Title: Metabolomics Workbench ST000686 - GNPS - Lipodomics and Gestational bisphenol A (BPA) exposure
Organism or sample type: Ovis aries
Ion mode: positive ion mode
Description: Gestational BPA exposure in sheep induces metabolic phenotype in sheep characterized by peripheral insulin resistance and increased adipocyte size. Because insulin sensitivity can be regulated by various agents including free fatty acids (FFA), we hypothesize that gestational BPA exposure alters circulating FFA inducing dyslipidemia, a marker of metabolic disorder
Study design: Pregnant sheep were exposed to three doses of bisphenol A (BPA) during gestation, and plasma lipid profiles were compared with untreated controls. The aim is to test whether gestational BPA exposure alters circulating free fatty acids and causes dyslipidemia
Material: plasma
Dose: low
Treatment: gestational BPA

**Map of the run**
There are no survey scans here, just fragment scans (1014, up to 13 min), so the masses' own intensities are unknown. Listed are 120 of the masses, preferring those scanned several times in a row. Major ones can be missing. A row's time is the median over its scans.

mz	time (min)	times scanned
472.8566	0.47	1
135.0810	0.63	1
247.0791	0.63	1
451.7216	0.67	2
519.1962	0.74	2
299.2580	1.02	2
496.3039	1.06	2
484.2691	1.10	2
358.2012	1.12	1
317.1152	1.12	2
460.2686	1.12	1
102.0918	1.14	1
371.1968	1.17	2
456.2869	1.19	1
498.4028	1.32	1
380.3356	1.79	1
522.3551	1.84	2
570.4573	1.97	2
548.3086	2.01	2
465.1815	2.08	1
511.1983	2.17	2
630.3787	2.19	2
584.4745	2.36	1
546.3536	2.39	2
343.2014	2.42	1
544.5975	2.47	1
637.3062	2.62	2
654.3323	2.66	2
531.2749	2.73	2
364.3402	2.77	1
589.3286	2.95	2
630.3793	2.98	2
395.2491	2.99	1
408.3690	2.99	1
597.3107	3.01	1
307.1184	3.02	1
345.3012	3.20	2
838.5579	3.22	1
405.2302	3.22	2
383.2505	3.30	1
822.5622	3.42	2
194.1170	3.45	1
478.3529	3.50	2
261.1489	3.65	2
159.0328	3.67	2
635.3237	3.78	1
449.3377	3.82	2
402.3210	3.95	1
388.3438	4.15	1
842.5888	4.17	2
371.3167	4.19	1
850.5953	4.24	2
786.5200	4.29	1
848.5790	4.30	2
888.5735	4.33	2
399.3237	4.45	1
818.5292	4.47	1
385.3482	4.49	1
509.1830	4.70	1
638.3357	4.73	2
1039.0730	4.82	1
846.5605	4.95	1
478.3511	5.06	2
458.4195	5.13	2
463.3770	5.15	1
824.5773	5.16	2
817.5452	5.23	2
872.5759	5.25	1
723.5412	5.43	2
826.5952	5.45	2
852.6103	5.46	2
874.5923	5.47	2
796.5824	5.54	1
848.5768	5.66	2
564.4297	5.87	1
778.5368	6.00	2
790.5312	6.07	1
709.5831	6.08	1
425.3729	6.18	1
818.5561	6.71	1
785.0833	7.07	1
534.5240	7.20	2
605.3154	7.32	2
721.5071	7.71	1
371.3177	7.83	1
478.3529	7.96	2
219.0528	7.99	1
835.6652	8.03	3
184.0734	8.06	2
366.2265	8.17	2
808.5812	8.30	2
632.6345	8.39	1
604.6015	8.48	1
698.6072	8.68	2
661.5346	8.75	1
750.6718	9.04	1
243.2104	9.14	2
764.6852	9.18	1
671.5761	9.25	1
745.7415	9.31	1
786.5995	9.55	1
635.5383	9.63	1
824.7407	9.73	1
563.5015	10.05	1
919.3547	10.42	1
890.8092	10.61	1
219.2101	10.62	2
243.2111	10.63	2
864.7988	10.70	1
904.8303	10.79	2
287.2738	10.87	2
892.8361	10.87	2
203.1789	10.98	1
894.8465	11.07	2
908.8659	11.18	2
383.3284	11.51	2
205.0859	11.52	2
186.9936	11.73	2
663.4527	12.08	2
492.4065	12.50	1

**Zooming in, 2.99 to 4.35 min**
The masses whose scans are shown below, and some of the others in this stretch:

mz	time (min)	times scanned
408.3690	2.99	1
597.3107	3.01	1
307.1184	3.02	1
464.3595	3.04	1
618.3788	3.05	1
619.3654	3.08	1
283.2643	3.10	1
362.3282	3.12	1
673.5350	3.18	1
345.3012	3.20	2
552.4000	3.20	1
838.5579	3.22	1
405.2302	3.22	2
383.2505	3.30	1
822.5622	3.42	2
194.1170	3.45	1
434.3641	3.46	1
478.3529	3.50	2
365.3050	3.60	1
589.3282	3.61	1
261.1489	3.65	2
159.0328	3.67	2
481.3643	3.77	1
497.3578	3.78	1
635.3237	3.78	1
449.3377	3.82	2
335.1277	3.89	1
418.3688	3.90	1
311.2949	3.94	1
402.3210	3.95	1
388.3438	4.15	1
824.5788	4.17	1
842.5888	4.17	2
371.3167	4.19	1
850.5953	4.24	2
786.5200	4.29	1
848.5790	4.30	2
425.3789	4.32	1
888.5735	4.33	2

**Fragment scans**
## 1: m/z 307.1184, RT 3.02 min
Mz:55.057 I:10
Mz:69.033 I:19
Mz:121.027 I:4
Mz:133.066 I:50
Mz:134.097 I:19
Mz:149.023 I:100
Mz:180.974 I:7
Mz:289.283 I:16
Ranked ion formulas (unconfirmed): C17H15N4O2+, score 0.60. The first would be C17H14N4O2 as [M+H]+. Assuming C17H15N4O2+: assigned ions: 133.066 C9H9O+, 69.033 C4H5O+.

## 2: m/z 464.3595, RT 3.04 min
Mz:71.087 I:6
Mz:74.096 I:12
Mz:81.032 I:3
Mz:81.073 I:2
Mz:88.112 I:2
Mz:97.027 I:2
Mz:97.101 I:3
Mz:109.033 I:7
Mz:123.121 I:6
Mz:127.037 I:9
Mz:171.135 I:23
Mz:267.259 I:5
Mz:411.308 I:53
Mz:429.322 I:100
Likely formula C24H46O7 ([M+NH4]+, ion C24H50NO7+).
Assigned peaks:
- m/z 429.322 C24H45O6+
- m/z 411.308 C24H43O5+
Chance of each structure for C24H46O7 [M+NH4]+:
- CCCCCCCCCCCCCCCCCC(=O)OCC1OC(O)C(O)C(O)C1O, p=21%
- CCCCCCCCCCCCCCCCCC(=O)OC1C(O)OC(CO)C(O)C1O, p=5%
- CCCCCCCCCCCCCCCCCC(=O)OC1C(O)C(O)OC(CO)C1O, p=4%
- CCCCCCCCCCCCCCCCCC(=O)OC1C(O)C(O)C(O)C(O)C1O, p=4%
- CCCCCCCCCCCCCCCCCC(=O)OCC(O)C(O)C(O)C(O)C=O, p=3%
- none of these, p=63%

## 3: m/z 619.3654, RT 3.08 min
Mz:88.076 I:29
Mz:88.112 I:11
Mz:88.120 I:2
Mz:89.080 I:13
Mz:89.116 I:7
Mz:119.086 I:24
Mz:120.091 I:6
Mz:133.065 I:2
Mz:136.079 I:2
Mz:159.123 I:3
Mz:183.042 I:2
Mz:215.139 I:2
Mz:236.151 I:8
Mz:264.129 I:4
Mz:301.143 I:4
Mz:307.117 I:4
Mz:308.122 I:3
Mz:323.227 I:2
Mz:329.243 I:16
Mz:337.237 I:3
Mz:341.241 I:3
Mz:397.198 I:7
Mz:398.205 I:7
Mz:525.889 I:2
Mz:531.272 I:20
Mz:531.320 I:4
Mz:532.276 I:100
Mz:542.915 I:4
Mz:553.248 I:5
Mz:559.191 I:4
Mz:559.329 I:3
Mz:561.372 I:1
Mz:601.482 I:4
Low-mass fragments fit 119.086 C9H11+, 88.112 C5H14N+, 88.076 C4H10NO+.

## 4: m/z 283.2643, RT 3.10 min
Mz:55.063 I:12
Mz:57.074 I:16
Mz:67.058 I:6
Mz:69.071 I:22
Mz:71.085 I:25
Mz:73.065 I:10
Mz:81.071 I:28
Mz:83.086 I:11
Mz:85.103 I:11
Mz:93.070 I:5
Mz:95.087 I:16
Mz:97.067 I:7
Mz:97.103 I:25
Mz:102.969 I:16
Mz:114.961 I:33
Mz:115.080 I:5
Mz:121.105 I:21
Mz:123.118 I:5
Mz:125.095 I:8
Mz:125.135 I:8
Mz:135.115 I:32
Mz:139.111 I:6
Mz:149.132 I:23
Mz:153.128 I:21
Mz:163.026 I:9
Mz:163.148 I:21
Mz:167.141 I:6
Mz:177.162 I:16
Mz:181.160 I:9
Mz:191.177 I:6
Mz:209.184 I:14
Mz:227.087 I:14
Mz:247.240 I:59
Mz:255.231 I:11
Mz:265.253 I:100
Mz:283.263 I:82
The ion is C18H35O2+.
Assigned peaks:
- m/z 283.263 precursor
- m/z 265.253 C18H33O+
- m/z 255.231 C16H31O2+
- m/z 247.240 C18H31+
- m/z 181.160 C12H21O+
- m/z 153.128 C10H17O+
- m/z 149.132 C11H17+
- m/z 139.111 C9H15O+
- m/z 135.115 C10H15+
- m/z 125.095 C8H13O+
- m/z 123.118 C9H15+
- m/z 95.087 C7H11+
- m/z 93.070 C7H9+
- m/z 83.086 C6H11+
- m/z 81.071 C6H9+
- m/z 73.065 C4H9O+
- m/z 71.085 C5H11+
- m/z 69.071 C5H9+

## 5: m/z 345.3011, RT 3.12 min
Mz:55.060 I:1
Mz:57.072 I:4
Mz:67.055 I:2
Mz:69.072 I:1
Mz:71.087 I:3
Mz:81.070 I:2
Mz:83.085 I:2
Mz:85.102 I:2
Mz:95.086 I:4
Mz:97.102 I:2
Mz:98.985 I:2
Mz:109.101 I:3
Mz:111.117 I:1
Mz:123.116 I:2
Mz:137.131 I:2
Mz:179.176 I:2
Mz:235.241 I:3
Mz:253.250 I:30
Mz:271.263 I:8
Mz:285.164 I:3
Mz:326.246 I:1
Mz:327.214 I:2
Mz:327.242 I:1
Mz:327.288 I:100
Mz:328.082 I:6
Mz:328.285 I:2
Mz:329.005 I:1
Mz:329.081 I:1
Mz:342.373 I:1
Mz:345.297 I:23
The ion is C20H41O4+.
Assigned peaks:
- m/z 345.297 precursor
- m/z 327.288 C20H39O3+
- m/z 271.263 C17H35O2+
- m/z 253.250 C17H33O+
- m/z 95.086 C7H11+

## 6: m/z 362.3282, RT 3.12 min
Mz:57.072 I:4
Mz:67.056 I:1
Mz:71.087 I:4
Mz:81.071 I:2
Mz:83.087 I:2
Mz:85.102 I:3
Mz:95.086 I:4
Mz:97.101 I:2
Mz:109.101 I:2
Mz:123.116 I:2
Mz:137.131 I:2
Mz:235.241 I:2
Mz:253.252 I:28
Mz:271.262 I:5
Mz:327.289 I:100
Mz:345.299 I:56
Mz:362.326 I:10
Probably MG 17:0, C20H40O4, as [M+NH4]+.
Assigned peaks:
- m/z 362.326 precursor
- m/z 345.299 C20H41O4+
- m/z 327.289 C20H39O3+
- m/z 271.262 C17H35O2+
- m/z 253.252 C17H33O+
- m/z 71.087 C5H11+

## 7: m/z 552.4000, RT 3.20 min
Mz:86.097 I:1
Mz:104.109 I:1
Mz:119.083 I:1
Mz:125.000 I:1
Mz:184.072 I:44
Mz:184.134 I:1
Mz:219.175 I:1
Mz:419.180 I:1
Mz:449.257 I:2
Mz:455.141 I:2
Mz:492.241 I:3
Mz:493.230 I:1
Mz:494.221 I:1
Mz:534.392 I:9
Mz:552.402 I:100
Probably LPC 20:0, C28H58NO7P, as [M+H]+.
Assigned peaks:
- m/z 552.402 precursor
- m/z 534.392 C28H57NO6P+
- m/z 184.072 C5H15NO4P+

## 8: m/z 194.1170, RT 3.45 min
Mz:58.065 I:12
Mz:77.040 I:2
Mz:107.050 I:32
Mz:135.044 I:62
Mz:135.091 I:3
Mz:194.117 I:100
The ion is C11H16NO2+.
Assigned peaks:
- m/z 194.117 precursor
- m/z 135.044 C8H7O2+
- m/z 107.050 C7H7O+
- m/z 58.065 C3H8N+

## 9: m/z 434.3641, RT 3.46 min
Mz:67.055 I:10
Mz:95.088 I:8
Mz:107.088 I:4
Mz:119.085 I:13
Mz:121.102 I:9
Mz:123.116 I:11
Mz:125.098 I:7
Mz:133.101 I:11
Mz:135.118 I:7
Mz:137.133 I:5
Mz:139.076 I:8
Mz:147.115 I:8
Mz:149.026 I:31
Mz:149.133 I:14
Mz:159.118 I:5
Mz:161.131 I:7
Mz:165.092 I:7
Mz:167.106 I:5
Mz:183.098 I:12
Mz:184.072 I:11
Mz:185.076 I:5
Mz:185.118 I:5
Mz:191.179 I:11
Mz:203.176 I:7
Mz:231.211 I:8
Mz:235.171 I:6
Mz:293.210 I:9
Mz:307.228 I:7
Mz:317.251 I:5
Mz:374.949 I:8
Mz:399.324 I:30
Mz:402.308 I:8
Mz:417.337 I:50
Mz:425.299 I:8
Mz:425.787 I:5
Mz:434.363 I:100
Tentative composition C27H48NO3+.
Assigned peaks:
- m/z 434.363 precursor
- m/z 417.337 C27H45O3+
- m/z 399.324 C27H43O2+
- m/z 307.228 C19H31O3+
- m/z 293.210 C18H29O3+
- m/z 235.171 C15H23O2+
- m/z 231.211 C17H27+
- m/z 191.179 C14H23+
- m/z 185.118 C10H17O3+
- m/z 167.106 C10H15O2+
- m/z 165.092 C10H13O2+
- m/z 161.131 C12H17+
- m/z 149.133 C11H17+
- m/z 147.115 C11H15+
- m/z 139.076 C8H11O2+
- m/z 137.133 C10H17+
- m/z 135.118 C10H15+
- m/z 133.101 C10H13+
- m/z 123.116 C9H15+
- m/z 121.102 C9H13+
- m/z 119.085 C9H11+
- m/z 67.055 C5H7+

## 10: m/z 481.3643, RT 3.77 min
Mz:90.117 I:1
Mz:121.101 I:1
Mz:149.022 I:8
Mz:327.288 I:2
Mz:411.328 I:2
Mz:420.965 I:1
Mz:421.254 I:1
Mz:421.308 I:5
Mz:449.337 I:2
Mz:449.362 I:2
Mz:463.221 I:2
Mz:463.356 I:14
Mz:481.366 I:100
Losses from the precursor: H2O to 463.356, CH4O to 449.337. Ranked ion formulas (unconfirmed): C30H50NaO3+, score 0.40.

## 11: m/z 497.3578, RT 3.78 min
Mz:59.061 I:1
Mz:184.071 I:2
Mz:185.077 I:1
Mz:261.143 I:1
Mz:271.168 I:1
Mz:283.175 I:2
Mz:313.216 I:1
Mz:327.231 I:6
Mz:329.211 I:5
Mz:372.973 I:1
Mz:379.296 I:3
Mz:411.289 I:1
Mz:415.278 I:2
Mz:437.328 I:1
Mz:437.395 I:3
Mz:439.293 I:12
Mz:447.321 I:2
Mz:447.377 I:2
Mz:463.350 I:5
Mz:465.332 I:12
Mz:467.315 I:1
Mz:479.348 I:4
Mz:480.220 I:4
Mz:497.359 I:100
Losses from the precursor: H2O to 479.348, CH4O to 465.332. Low-mass fragments fit 59.061 C2H7N2+.

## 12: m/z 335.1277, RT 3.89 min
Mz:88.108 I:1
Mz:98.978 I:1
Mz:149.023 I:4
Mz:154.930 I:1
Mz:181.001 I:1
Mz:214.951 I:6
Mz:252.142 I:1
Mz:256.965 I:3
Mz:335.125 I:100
Tentative composition C19H20NaO4+. This ion alone may not settle the call.

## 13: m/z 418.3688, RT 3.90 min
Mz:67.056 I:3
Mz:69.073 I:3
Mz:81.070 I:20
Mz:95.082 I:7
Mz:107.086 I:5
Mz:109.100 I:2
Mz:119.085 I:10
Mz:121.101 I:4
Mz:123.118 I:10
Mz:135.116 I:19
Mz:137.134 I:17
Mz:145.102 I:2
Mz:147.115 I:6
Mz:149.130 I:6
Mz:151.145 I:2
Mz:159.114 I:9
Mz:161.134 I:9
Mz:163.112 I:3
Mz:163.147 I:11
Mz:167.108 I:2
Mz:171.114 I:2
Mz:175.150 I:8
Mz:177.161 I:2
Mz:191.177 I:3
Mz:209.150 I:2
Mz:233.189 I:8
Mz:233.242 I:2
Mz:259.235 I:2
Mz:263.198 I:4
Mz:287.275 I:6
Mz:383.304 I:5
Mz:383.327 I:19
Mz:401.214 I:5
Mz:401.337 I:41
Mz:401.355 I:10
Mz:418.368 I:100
Low-mass fragments fit 121.101 C9H13+, 119.085 C9H11+, 107.086 C8H11+, 81.070 C6H9+.

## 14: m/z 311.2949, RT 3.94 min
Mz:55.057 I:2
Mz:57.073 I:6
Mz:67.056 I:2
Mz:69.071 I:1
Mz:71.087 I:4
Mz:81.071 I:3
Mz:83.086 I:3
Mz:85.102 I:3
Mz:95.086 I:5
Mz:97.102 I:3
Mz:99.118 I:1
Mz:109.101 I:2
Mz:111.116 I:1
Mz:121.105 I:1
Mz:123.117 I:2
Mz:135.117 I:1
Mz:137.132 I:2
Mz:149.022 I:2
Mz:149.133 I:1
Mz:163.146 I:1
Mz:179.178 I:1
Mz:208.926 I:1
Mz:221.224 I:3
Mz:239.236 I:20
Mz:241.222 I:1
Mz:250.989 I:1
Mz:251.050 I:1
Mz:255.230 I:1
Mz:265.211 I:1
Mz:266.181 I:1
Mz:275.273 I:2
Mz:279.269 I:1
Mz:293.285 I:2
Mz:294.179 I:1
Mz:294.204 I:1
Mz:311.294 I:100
The ion is C20H39O2+.
Assigned peaks:
- m/z 311.294 precursor
- m/z 293.285 C20H37O+
- m/z 275.273 C20H35+
- m/z 255.230 C16H31O2+
- m/z 239.236 C16H31O+
- m/z 149.133 C11H17+
- m/z 137.132 C10H17+
- m/z 123.117 C9H15+
- m/z 109.101 C8H13+
- m/z 99.118 C7H15+
- m/z 97.102 C7H13+
- m/z 95.086 C7H11+
- m/z 85.102 C6H13+
- m/z 83.086 C6H11+
- m/z 81.071 C6H9+
- m/z 69.071 C5H9+

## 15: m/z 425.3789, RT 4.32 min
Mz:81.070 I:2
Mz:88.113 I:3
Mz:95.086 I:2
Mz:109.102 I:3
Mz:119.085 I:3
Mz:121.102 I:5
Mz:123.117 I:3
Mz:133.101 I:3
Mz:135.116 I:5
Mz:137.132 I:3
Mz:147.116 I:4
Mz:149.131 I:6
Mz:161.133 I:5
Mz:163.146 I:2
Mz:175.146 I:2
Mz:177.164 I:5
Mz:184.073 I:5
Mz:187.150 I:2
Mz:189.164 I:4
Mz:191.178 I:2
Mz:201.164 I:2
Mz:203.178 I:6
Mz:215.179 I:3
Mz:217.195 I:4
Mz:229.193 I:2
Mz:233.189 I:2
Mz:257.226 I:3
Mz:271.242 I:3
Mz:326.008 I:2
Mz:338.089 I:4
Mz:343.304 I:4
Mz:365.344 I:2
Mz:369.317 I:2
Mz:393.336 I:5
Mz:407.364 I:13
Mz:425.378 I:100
Formula only (level 4): ion C30H49O+; adduct uncertain.
Assigned peaks:
- m/z 425.378 precursor
- m/z 407.364 C30H47+
- m/z 369.317 C26H41O+
- m/z 271.242 C20H31+
- m/z 257.226 C19H29+
- m/z 233.189 C16H25O+
- m/z 229.193 C17H25+
- m/z 217.195 C16H25+
- m/z 215.179 C16H23+
- m/z 203.178 C15H23+
- m/z 201.164 C15H21+
- m/z 191.178 C14H23+
- m/z 189.164 C14H21+
- m/z 177.164 C13H21+
- m/z 161.133 C12H17+
- m/z 149.131 C11H17+
- m/z 147.116 C11H15+
- m/z 137.132 C10H17+
- m/z 135.116 C10H15+
- m/z 133.101 C10H13+
- m/z 123.117 C9H15+
- m/z 121.102 C9H13+
- m/z 119.085 C9H11+
- m/z 109.102 C8H13+
- m/z 95.086 C7H11+
- m/z 81.070 C6H9+

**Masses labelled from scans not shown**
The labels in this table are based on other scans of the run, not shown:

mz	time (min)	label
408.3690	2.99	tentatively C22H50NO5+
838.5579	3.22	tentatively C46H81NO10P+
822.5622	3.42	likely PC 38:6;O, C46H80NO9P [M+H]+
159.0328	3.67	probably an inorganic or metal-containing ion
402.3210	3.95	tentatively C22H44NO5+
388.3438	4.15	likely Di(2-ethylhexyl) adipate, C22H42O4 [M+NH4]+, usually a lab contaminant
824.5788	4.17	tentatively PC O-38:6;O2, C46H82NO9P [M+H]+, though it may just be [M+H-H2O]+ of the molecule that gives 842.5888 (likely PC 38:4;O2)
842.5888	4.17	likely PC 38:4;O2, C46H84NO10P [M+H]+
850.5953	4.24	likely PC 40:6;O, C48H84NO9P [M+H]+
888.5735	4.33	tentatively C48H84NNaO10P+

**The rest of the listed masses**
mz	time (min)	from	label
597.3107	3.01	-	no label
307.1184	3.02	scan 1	no label
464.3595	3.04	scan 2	probably C24H46O7 [M+NH4]+
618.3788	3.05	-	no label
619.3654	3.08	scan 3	no label
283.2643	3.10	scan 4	C18H35O2+
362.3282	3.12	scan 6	likely MG 17:0, C20H40O4 [M+NH4]+
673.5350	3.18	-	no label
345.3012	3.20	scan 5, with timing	probably [M+H]+ of the molecule that gives 362.3282 (likely MG 17:0)
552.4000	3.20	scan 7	likely LPC 20:0, C28H58NO7P [M+H]+
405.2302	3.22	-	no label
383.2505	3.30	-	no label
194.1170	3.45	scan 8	C11H16NO2+
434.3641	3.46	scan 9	tentatively C27H48NO3+
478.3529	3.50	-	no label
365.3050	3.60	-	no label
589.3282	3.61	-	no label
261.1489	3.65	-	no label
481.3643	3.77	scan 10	no label
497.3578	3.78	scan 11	no label
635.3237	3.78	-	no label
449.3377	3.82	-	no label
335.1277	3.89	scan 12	tentatively C19H20NaO4+
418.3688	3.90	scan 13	no label
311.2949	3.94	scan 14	C20H39O2+
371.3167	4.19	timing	probably [M+H]+ of the molecule that gives 388.3438 (likely Di(2-ethylhexyl) adipate), usually a lab contaminant
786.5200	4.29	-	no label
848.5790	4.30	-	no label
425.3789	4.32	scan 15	C30H49O+

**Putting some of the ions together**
- At 3.12 min, 2 masses probably come from one molecule, likely MG 17:0 (C20H40O4): 362.3282 [M+NH4]+ and 345.3012 [M+H]+.
- At 4.15 min, 2 masses probably come from one molecule, likely Di(2-ethylhexyl) adipate (C22H42O4), usually a lab contaminant: 388.3438 [M+NH4]+ and 371.3167 [M+H]+.